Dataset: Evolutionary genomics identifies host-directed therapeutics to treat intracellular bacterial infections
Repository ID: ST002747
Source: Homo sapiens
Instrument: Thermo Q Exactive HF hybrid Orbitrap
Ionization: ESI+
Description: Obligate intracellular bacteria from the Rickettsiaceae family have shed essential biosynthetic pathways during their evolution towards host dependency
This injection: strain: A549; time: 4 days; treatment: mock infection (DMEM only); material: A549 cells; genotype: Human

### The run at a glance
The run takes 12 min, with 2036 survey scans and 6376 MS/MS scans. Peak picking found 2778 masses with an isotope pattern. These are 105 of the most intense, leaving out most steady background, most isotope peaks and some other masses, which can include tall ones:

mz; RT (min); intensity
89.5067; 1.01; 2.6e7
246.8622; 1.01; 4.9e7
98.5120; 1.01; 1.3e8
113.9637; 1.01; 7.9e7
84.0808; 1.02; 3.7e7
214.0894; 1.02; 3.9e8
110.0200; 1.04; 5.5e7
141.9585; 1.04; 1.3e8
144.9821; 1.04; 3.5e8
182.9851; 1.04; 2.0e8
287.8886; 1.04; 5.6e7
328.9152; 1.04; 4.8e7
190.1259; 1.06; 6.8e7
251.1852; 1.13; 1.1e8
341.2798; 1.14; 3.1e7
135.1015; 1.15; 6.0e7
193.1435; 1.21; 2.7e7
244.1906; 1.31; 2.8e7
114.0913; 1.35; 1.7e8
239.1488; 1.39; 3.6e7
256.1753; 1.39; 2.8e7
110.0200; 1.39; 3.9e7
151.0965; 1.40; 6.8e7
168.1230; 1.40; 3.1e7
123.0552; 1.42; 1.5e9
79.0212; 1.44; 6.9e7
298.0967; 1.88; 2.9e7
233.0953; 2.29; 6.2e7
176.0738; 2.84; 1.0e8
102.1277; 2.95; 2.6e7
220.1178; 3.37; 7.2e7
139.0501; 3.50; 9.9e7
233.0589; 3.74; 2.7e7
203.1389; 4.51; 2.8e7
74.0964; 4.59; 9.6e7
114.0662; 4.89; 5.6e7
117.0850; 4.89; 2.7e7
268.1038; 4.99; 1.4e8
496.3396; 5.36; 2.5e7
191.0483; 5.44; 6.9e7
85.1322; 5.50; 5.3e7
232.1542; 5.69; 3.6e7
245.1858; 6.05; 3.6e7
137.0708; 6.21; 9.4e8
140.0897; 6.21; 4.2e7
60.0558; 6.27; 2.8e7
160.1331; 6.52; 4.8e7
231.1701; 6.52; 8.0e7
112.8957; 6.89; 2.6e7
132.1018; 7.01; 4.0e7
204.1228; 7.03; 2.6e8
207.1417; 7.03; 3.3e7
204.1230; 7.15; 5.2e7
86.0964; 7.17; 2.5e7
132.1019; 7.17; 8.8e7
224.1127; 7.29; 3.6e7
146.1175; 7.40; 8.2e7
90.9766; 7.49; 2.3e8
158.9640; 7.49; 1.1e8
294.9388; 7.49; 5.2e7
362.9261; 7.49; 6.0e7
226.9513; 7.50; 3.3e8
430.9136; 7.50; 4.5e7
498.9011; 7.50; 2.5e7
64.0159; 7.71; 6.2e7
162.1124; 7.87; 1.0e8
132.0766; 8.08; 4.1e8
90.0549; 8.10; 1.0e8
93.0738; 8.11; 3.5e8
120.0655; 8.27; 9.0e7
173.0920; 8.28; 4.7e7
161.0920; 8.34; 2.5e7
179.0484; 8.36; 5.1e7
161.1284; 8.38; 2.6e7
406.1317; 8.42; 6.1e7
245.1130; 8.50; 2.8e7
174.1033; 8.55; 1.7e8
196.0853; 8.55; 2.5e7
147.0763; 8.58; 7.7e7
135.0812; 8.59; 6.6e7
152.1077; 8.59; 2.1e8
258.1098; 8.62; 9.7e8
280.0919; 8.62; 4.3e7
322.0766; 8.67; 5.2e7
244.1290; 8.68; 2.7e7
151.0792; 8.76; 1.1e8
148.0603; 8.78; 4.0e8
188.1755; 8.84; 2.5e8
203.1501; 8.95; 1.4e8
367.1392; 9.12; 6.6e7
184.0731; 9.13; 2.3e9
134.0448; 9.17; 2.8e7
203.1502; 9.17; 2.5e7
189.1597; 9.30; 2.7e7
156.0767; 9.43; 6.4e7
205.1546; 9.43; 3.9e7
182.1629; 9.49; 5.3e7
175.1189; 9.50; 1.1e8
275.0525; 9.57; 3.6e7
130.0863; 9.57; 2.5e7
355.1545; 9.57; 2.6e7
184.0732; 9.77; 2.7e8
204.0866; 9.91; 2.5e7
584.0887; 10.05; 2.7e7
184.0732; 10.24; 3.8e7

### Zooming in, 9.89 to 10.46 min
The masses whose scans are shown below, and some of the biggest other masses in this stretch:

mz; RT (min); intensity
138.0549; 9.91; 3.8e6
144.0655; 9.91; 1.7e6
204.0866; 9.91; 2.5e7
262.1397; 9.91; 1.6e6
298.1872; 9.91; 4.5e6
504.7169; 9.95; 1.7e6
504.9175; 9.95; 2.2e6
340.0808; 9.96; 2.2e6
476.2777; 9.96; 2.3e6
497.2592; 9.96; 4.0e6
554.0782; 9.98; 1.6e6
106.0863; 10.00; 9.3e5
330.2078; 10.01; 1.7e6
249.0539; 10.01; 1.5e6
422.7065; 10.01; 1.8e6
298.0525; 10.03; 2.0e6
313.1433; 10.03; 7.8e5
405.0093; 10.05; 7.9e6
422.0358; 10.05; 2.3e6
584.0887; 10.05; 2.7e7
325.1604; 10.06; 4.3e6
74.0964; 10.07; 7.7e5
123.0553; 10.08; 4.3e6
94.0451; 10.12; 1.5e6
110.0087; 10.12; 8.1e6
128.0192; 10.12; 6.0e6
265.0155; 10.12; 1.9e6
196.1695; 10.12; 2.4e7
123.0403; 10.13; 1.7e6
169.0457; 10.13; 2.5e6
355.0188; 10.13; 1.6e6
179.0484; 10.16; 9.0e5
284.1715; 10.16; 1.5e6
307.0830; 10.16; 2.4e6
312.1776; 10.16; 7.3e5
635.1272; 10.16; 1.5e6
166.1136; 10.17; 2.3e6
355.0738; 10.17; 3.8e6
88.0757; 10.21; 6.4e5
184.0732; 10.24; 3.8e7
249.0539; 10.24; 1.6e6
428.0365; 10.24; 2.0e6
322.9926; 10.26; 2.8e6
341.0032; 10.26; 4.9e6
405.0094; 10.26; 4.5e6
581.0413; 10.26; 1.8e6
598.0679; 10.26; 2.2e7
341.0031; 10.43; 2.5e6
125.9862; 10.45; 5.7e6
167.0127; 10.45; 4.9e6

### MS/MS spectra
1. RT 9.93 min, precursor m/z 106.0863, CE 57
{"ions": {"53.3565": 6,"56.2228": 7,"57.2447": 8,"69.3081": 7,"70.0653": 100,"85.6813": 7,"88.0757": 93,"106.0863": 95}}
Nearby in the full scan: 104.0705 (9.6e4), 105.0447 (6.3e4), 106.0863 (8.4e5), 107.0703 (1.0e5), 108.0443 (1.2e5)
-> [M+H]+ of C4H11NO2, probably Diethanolamine, OCCNCCO. Confidence 0.87.
Annotated peaks:
70.0653 C4H8N+ (loss of 2 H2O)
88.0757 C4H10NO+ (loss of H2O)
106.0863 precursor
Chance of each structure for C4H11NO2 [M+H]+:
Diethanolamine, OCCNCCO (0.87)
not listed (0.13)

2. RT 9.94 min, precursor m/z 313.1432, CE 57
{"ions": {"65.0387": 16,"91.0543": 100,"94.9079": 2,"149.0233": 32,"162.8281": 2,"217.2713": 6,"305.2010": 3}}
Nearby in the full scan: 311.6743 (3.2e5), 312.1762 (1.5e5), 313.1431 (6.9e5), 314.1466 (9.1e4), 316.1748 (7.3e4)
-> [M+H]+ of C19H20O4; probably Benzyl butyl phthalate, CCCCOC(=O)c1ccccc1C(=O)OCc1ccccc1 or a near isomer. Confidence 0.84.
Annotated peaks:
65.0387 C5H5+
91.0543 C7H7+
149.0233 C8H5O3+

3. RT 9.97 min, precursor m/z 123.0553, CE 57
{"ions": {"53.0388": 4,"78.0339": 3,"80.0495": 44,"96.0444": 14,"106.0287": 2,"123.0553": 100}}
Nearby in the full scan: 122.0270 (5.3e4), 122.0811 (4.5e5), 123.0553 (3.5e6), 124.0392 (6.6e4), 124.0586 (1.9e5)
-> Neutral formula C6H6N2O ([M+H]+); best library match Nicotinamide, SMILES NC(=O)c1cccnc1.
Annotated peaks:
53.0388 C4H5+ (loss of C2H2N2O)
78.0339 C5H4N+ (loss of CH3NO)
80.0495 C5H6N+ (loss of HNCO)
96.0444 C5H6NO+ (loss of HCN)
106.0287 C6H4NO+ (loss of NH3)
123.0553 precursor

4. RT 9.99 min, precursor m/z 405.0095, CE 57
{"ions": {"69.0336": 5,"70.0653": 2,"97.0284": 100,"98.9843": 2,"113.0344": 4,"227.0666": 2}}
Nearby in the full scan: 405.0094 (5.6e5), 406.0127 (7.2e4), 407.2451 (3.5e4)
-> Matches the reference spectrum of Uridine 5'-diphosphate. Formula C9H14N2O12P2, ion [M+H]+, structure O=c1ccn(C2OC(COP(=O)(O)OP(=O)(O)O)C(O)C2O)c(=O)[nH]1.
Annotated peaks:
69.0336 C4H5O+
97.0284 C5H5O2+
98.9843 H4O4P+
113.0344 C4H5N2O2+ from *n1ccc(=O)[nH]c1=O

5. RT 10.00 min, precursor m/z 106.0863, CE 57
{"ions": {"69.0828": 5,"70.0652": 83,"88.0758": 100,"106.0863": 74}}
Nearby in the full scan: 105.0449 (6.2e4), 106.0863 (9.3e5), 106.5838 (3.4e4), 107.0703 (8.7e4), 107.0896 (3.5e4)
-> Ion C4H12NO2+, likely [M+H]+ of C4H11NO2; structure open. Confidence 0.97.
Annotated peaks:
70.0652 C4H8N+ (loss of 2 H2O)
88.0758 C4H10NO+ (loss of H2O)
106.0863 precursor
Chance of each structure for C4H11NO2 [M+H]+:
Diethanolamine, OCCNCCO (0.07)
1-[hydroxy(methyl)amino]propan-2-ol, CC(O)CN(C)O (0.06)
1-aminobutane-1,3-diol, CC(O)CC(N)O (0.05)
1-(methylamino)propane-2,2-diol, CNCC(C)(O)O (0.04)
Threoninol, CC(O)C(N)CO (0.03)
not listed (0.75)

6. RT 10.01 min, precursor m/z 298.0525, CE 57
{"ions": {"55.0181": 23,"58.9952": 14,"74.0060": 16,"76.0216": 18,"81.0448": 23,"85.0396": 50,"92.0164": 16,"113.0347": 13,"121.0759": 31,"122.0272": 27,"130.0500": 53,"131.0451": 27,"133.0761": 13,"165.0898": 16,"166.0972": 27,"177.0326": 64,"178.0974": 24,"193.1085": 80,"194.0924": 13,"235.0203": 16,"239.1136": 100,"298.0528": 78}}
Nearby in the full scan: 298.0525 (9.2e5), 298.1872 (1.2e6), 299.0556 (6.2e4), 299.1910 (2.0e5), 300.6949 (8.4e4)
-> The ion is C8H16N3O5S2+. Confidence 0.94. The spectrum may be mixed.
Annotated peaks:
55.0181 C3H3O+
58.9952 C2H3S+
74.0060 C2H4NS+
76.0216 C2H6NS+
81.0448 C4H5N2+
85.0396 C3H5N2O+
92.0164 C2H6NOS+
113.0347 C4H5N2O2+
121.0759 C7H9N2+
122.0272 C3H8NO2S+
130.0500 C5H8NO3+
131.0451 C4H7N2O3+
133.0761 C8H9N2+
177.0326 C5H9N2O3S+
235.0203 C7H11N2O3S2+ (loss of CH5NO2)
298.0528 precursor

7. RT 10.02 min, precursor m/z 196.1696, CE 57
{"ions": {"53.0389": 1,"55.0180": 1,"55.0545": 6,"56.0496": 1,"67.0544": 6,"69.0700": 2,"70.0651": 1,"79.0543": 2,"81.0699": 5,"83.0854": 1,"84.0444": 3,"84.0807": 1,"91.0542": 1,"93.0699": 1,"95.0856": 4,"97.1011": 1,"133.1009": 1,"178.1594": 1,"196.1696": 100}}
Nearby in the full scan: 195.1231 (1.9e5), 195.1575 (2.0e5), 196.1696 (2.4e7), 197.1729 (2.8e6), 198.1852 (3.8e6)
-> Ion C12H22NO+, likely [M+H]+ of C12H21NO; structure open. Confidence 0.75.
Annotated peaks:
53.0389 C4H5+
55.0180 C3H3O+
55.0545 C4H7+
56.0496 C3H6N+
67.0544 C5H7+
69.0700 C5H9+
70.0651 C4H8N+
79.0543 C6H7+
81.0699 C6H9+
83.0854 C6H11+
84.0444 C4H6NO+
84.0807 C5H10N+
91.0542 C7H7+
93.0699 C7H9+
95.0856 C7H11+
97.1011 C7H13+ (loss of C5H9NO)
133.1009 C10H13+
178.1594 C12H20N+ (loss of H2O)
196.1696 precursor
Chance of each structure for C12H21NO [M+H]+:
5-[(E)-oct-1-enyl]pyrrolidin-2-one, CCCCCCC=CC1CCC(=O)N1 (0.17)
not listed (0.83)

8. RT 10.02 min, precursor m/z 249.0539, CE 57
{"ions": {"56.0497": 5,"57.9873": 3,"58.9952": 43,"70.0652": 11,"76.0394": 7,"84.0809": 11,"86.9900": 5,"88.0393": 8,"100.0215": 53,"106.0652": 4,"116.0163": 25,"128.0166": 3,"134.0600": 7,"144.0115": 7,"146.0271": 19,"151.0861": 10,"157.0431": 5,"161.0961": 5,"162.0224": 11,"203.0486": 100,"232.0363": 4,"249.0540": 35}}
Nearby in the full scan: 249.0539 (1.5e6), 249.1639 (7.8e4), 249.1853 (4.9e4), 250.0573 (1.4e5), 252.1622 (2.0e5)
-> Ion C8H13N2O5S+, likely [M+H]+ of C8H12N2O5S; structure open. Confidence 0.97.
Annotated peaks:
56.0497 C3H6N+
58.9952 C2H3S+
70.0652 C4H8N+
76.0394 C2H6NO2+
84.0809 C5H10N+
86.9900 C3H3OS+
88.0393 C3H6NO2+
100.0215 C4H6NS+
106.0652 C7H8N+
116.0163 C4H6NOS+
134.0600 C8H8NO+
144.0115 C5H6NO2S+
146.0271 C5H8NO2S+
151.0861 C8H11N2O+ (loss of H2O4S)
157.0431 C6H9N2OS+ (loss of C2H4O4)
162.0224 C5H8NO3S+ (loss of C3H5NO2)
203.0486 C7H11N2O3S+ (loss of CH2O2)
249.0540 precursor
Chance of each structure for C8H12N2O5S [M+H]+:
CC1(C(=O)O)NC(C(=O)NCC(=O)O)CS1 (in silico) (0.17)
O=C(O)CNC(=O)C1CSCC(C(=O)O)N1 (in silico) (0.03)
not listed (0.80)

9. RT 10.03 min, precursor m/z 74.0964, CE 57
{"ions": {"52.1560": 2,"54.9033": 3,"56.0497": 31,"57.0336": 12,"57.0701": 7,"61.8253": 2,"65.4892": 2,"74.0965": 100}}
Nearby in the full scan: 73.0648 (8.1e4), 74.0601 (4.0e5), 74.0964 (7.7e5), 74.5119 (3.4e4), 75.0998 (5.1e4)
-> Tentative composition C4H12N+.

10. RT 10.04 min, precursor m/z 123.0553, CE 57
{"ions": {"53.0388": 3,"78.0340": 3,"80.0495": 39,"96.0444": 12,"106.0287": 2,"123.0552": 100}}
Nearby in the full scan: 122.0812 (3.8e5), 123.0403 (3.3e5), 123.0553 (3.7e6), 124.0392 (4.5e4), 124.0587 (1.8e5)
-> Putatively Nicotinamide (C6H6N2O, [M+H]+): C(N)(=O)c1cccnc1.
Annotated peaks:
53.0388 C4H5+ (loss of C2H2N2O)
78.0340 C5H4N+ (loss of CH3NO)
80.0495 C5H6N+ (loss of HNCO)
96.0444 C5H6NO+ (loss of HCN)
106.0287 C6H4NO+ (loss of NH3)
123.0552 precursor

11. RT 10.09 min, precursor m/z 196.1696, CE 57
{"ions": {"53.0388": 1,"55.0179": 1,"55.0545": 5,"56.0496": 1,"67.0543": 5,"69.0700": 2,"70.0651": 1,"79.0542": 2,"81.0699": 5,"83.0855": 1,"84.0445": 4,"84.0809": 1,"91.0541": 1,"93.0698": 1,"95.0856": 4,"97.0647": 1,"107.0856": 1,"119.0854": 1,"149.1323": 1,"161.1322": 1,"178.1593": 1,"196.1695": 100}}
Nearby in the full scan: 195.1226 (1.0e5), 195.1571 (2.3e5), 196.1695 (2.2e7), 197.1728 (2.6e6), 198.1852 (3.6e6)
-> Ion C12H22NO+, likely [M+H]+ of C12H21NO; structure open. Confidence 0.75.
Annotated peaks:
53.0388 C4H5+
55.0179 C3H3O+
55.0545 C4H7+
56.0496 C3H6N+
67.0543 C5H7+
69.0700 C5H9+
70.0651 C4H8N+
79.0542 C6H7+
81.0699 C6H9+
83.0855 C6H11+
84.0445 C4H6NO+
84.0809 C5H10N+
91.0541 C7H7+
93.0698 C7H9+
95.0856 C7H11+
97.0647 C6H9O+ (loss of C6H13N)
107.0856 C8H11+ (loss of C4H11NO)
119.0854 C9H11+
149.1323 C11H17+ (loss of CH5NO)
161.1322 C12H17+ (loss of H2O + NH3)
178.1593 C12H20N+ (loss of H2O)
196.1695 precursor
Chance of each structure for C12H21NO [M+H]+:
5-[(E)-oct-1-enyl]pyrrolidin-2-one, CCCCCCC=CC1CCC(=O)N1 (0.16)
not listed (0.84)

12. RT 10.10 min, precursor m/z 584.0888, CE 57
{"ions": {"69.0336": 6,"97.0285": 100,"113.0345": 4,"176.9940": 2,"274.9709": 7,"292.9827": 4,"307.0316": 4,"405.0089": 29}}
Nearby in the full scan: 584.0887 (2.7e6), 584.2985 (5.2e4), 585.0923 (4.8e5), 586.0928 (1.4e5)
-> [M+NH4]+, C15H24N2O17P2, O=c1ccn(C2OC(COP(=O)(O)OP(=O)(O)OC3OC(CO)C(O)C(O)C3O)C(O)C2O)c(=O)[nH]1, Uridine diphosphate glucose [level 2] No standard was run, so an isomer is possible.
Annotated peaks:
97.0285 C5H5O2+
113.0345 C4H5N2O2+
176.9940 C5H6O5P+
292.9827 C5H11O10P2+
307.0316 C9H12N2O8P+
405.0089 C9H15N2O12P2+

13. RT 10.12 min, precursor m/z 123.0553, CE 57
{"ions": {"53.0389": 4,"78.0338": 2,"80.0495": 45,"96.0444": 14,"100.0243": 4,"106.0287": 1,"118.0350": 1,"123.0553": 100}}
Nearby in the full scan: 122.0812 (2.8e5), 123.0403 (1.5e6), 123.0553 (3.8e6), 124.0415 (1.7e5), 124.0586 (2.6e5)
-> [M+H]+, C6H6N2O, NC(=O)c1cccnc1, Nicotinamide [level 2].
Annotated peaks:
53.0389 C4H5+ (loss of C2H2N2O)
78.0338 C5H4N+ (loss of CH3NO)
80.0495 C5H6N+ (loss of HNCO)
96.0444 C5H6NO+ (loss of HCN)
106.0287 C6H4NO+ (loss of NH3)
123.0553 precursor

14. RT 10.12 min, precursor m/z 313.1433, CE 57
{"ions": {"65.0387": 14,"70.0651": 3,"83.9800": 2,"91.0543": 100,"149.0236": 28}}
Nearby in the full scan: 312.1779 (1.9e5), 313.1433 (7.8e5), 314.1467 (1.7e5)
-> The ion is C19H21O4+. Confidence 1.00.
Annotated peaks:
65.0387 C5H5+
91.0543 C7H7+
149.0236 C8H5O3+

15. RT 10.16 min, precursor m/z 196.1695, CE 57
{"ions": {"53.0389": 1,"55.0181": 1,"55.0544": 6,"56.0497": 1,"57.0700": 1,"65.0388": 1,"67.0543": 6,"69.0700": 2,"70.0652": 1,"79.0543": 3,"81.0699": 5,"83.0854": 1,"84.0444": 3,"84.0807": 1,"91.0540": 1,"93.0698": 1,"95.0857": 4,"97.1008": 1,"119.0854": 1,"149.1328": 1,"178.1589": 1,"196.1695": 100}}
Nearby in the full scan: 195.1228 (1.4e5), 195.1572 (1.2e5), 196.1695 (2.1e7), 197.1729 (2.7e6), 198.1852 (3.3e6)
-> Ion C12H22NO+, likely [M+H]+ of C12H21NO; structure open. Confidence 0.75.
Annotated peaks:
53.0389 C4H5+
55.0181 C3H3O+
55.0544 C4H7+
56.0497 C3H6N+
57.0700 C4H9+
65.0388 C5H5+
67.0543 C5H7+
69.0700 C5H9+
70.0652 C4H8N+
79.0543 C6H7+
81.0699 C6H9+
83.0854 C6H11+
84.0444 C4H6NO+
84.0807 C5H10N+
91.0540 C7H7+
93.0698 C7H9+
95.0857 C7H11+
97.1008 C7H13+ (loss of C5H9NO)
119.0854 C9H11+
149.1328 C11H17+ (loss of CH5NO)
178.1589 C12H20N+ (loss of H2O)
196.1695 precursor
Chance of each structure for C12H21NO [M+H]+:
5-[(E)-oct-1-enyl]pyrrolidin-2-one, CCCCCCC=CC1CCC(=O)N1 (0.17)
not listed (0.83)

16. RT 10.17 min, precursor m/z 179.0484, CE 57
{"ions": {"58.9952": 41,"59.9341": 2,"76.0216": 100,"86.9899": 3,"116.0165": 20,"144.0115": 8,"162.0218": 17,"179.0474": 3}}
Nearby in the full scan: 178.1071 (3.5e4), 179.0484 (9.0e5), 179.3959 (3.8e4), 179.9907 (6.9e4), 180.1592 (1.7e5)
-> Cys-gly, C5H10N2O3S, [M+H]+, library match (level 2). SMILES NC(CS)C(O)=NCC(=O)O.
Annotated peaks:
58.9952 C2H3S+
76.0216 C2H6NS+
86.9899 C3H3OS+ (loss of C2H8N2O2)
116.0165 C4H6NOS+ (loss of CH5NO2)
144.0115 C5H6NO2S+ (loss of H2O + NH3)
162.0218 C5H8NO3S+ (loss of NH3)
179.0474 precursor

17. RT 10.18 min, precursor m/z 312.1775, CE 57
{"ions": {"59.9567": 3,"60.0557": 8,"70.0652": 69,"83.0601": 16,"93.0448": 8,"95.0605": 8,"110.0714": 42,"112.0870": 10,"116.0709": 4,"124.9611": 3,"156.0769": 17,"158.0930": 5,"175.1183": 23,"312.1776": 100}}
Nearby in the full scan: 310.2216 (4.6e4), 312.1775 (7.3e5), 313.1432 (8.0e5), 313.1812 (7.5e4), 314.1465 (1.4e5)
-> [M+H]+ of C12H21N7O3; a weak lead is arginylhistidine, N=C(N)NCCCC(N)C(=O)NC(Cc1cnc[nH]1)C(=O)O or something close to it. Confidence 0.51. Class: Carboxylic acids and derivatives.
Annotated peaks:
70.0652 C4H8N+
83.0601 C4H7N2+
93.0448 C5H5N2+
95.0605 C5H7N2+
110.0714 C5H8N3+
112.0870 C5H10N3+
116.0709 C5H10NO2+
156.0769 C6H10N3O2+
158.0930 C6H12N3O2+
175.1183 C6H15N4O2+
312.1776 precursor
Chance of each structure for C12H21N7O3 [M+H]+:
arginylhistidine, N=C(N)NCCCC(N)C(=O)NC(Cc1cnc[nH]1)C(=O)O (0.32)
histidylarginine, NC(N)=NCCCC(NC(=O)C(N)Cc1cnc[nH]1)C(=O)O (0.05)
not listed (0.63)

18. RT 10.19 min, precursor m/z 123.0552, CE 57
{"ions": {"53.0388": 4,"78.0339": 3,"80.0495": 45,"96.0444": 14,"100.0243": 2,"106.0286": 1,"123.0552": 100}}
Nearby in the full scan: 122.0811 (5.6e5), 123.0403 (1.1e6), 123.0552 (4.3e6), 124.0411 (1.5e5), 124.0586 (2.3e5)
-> [M+H]+, C6H6N2O, c1(C(N)=O)cccnc1, Nicotinamide [level 2].
Annotated peaks:
53.0388 C4H5+ (loss of C2H2N2O)
78.0339 C5H4N+ (loss of CH3NO)
80.0495 C5H6N+ (loss of HNCO)
96.0444 C5H6NO+ (loss of HCN)
106.0286 C6H4NO+ (loss of NH3)
123.0552 precursor

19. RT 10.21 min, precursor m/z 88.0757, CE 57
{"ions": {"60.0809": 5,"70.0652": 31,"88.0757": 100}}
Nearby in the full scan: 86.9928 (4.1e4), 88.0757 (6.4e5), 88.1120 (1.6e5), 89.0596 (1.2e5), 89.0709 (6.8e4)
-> Ion C4H10NO+, likely [M+H]+ of C4H9NO; structure open. Confidence 0.96.
Annotated peaks:
60.0809 C3H10N+ (loss of CO)
70.0652 C4H8N+ (loss of H2O)
88.0757 precursor
Chance of each structure for C4H9NO [M+H]+:
Isobutyramide, CC(C)C(N)=O (0.10)
2-(1-Aziridinyl)ethanol, OCCN1CC1 (0.05)
pyrrolidin-3-ol, OC1CCNC1 (0.03)
not listed (0.82)

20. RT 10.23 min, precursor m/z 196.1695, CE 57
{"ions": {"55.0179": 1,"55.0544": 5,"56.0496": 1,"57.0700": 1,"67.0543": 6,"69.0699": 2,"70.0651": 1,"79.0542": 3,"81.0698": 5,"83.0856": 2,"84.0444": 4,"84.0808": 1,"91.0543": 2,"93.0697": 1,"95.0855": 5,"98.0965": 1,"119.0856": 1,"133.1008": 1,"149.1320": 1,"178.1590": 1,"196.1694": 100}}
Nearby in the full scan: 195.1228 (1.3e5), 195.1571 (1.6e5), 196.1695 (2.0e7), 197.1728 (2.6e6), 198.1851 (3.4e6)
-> Ion C12H22NO+, likely [M+H]+ of C12H21NO; structure open. Confidence 0.75.
Annotated peaks:
55.0179 C3H3O+
55.0544 C4H7+
56.0496 C3H6N+
57.0700 C4H9+
67.0543 C5H7+
69.0699 C5H9+
70.0651 C4H8N+
79.0542 C6H7+
81.0698 C6H9+
83.0856 C6H11+
84.0444 C4H6NO+
84.0808 C5H10N+
91.0543 C7H7+
93.0697 C7H9+
95.0855 C7H11+
98.0965 C6H12N+ (loss of C6H10O)
119.0856 C9H11+
133.1008 C10H13+
149.1320 C11H17+ (loss of CH5NO)
178.1590 C12H20N+ (loss of H2O)
196.1694 precursor
Chance of each structure for C12H21NO [M+H]+:
5-[(E)-oct-1-enyl]pyrrolidin-2-one, CCCCCCC=CC1CCC(=O)N1 (0.17)
not listed (0.83)

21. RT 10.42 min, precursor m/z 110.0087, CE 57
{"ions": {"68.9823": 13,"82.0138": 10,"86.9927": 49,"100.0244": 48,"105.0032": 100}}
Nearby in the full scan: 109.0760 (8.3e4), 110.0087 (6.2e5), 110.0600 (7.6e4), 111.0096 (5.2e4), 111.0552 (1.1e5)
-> Reads as magnesium adduct ion (MgC3H4NO2+). Confidence 0.96.

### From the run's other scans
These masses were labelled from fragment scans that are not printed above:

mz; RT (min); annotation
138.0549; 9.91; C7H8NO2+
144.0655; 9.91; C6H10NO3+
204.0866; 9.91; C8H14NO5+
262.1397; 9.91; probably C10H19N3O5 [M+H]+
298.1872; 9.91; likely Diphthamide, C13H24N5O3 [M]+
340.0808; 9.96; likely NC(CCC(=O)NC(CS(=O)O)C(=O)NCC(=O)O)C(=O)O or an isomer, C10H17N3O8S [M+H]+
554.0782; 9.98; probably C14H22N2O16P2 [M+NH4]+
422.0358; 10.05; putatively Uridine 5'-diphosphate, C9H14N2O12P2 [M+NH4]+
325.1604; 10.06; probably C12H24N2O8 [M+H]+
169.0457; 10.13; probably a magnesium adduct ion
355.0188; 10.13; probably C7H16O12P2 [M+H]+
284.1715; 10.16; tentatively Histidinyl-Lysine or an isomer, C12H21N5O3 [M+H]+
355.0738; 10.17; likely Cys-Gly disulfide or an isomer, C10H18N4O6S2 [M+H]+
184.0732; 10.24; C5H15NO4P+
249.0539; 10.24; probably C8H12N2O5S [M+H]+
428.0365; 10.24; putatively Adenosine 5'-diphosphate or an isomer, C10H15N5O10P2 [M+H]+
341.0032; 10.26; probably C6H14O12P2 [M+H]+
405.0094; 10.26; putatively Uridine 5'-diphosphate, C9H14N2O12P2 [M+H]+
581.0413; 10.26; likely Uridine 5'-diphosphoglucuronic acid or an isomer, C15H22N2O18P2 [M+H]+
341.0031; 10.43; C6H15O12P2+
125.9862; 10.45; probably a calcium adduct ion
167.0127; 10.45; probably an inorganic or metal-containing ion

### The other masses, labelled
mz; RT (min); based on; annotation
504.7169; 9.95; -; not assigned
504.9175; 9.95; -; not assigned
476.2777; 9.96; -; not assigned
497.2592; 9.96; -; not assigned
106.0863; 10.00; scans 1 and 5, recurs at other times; likely Diethanolamine, C4H11NO2 [M+H]+, usually a lab contaminant (perhaps background, or a peak's tail)
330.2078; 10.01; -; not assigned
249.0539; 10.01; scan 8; probably C8H12N2O5S [M+H]+
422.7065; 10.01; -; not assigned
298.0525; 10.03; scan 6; C8H16N3O5S2+ (the spectrum may be mixed)
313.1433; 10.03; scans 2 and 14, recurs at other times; likely Benzyl butyl phthalate or an isomer, C19H20O4 [M+H]+, usually a lab contaminant (perhaps background, or a peak's tail)
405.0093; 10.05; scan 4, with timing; putatively Uridine 5'-diphosphate, C9H14N2O12P2 [M+H]+, though it may just be an in-source fragment of the molecule that gives 584.0887 (putatively Uridine diphosphate glucose or an isomer)
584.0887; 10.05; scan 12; putatively Uridine diphosphate glucose or an isomer, C15H24N2O17P2 [M+NH4]+
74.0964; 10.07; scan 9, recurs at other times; tentatively C4H12N+ (perhaps background, or a peak's tail)
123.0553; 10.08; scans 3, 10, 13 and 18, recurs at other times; putatively Nicotinamide, C6H6N2O [M+H]+ (perhaps background, or a peak's tail)
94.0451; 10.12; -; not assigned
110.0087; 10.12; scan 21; probably a magnesium adduct ion
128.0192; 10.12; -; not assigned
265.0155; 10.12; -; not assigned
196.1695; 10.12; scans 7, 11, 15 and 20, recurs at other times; probably C12H21NO [M+H]+ (perhaps background, or a peak's tail)
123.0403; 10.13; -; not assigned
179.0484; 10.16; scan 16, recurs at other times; putatively Cys-gly, C5H10N2O3S [M+H]+ (perhaps background, or a peak's tail)
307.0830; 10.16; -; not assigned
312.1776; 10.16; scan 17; tentatively arginylhistidine or an isomer, C12H21N7O3 [M+H]+
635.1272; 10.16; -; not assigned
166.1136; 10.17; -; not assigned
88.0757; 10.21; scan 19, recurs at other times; probably C4H9NO [M+H]+ (perhaps background, or a peak's tail)
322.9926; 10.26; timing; probably [M+H-H2O]+ of the molecule that gives 341.0032 (C6H14O12P2)
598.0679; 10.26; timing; probably [M+NH4]+ of the molecule that gives 581.0413 (likely Uridine 5'-diphosphoglucuronic acid or an isomer)

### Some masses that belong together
- At 10.26 min, 2 masses probably come from one molecule, C6H14O12P2: 341.0032 [M+H]+ and 322.9926 [M+H-H2O]+.
- At 10.26 min, 2 masses probably come from one molecule, likely Uridine 5'-diphosphoglucuronic acid or an isomer (C15H22N2O18P2): 581.0413 [M+H]+ and 598.0679 [M+NH4]+.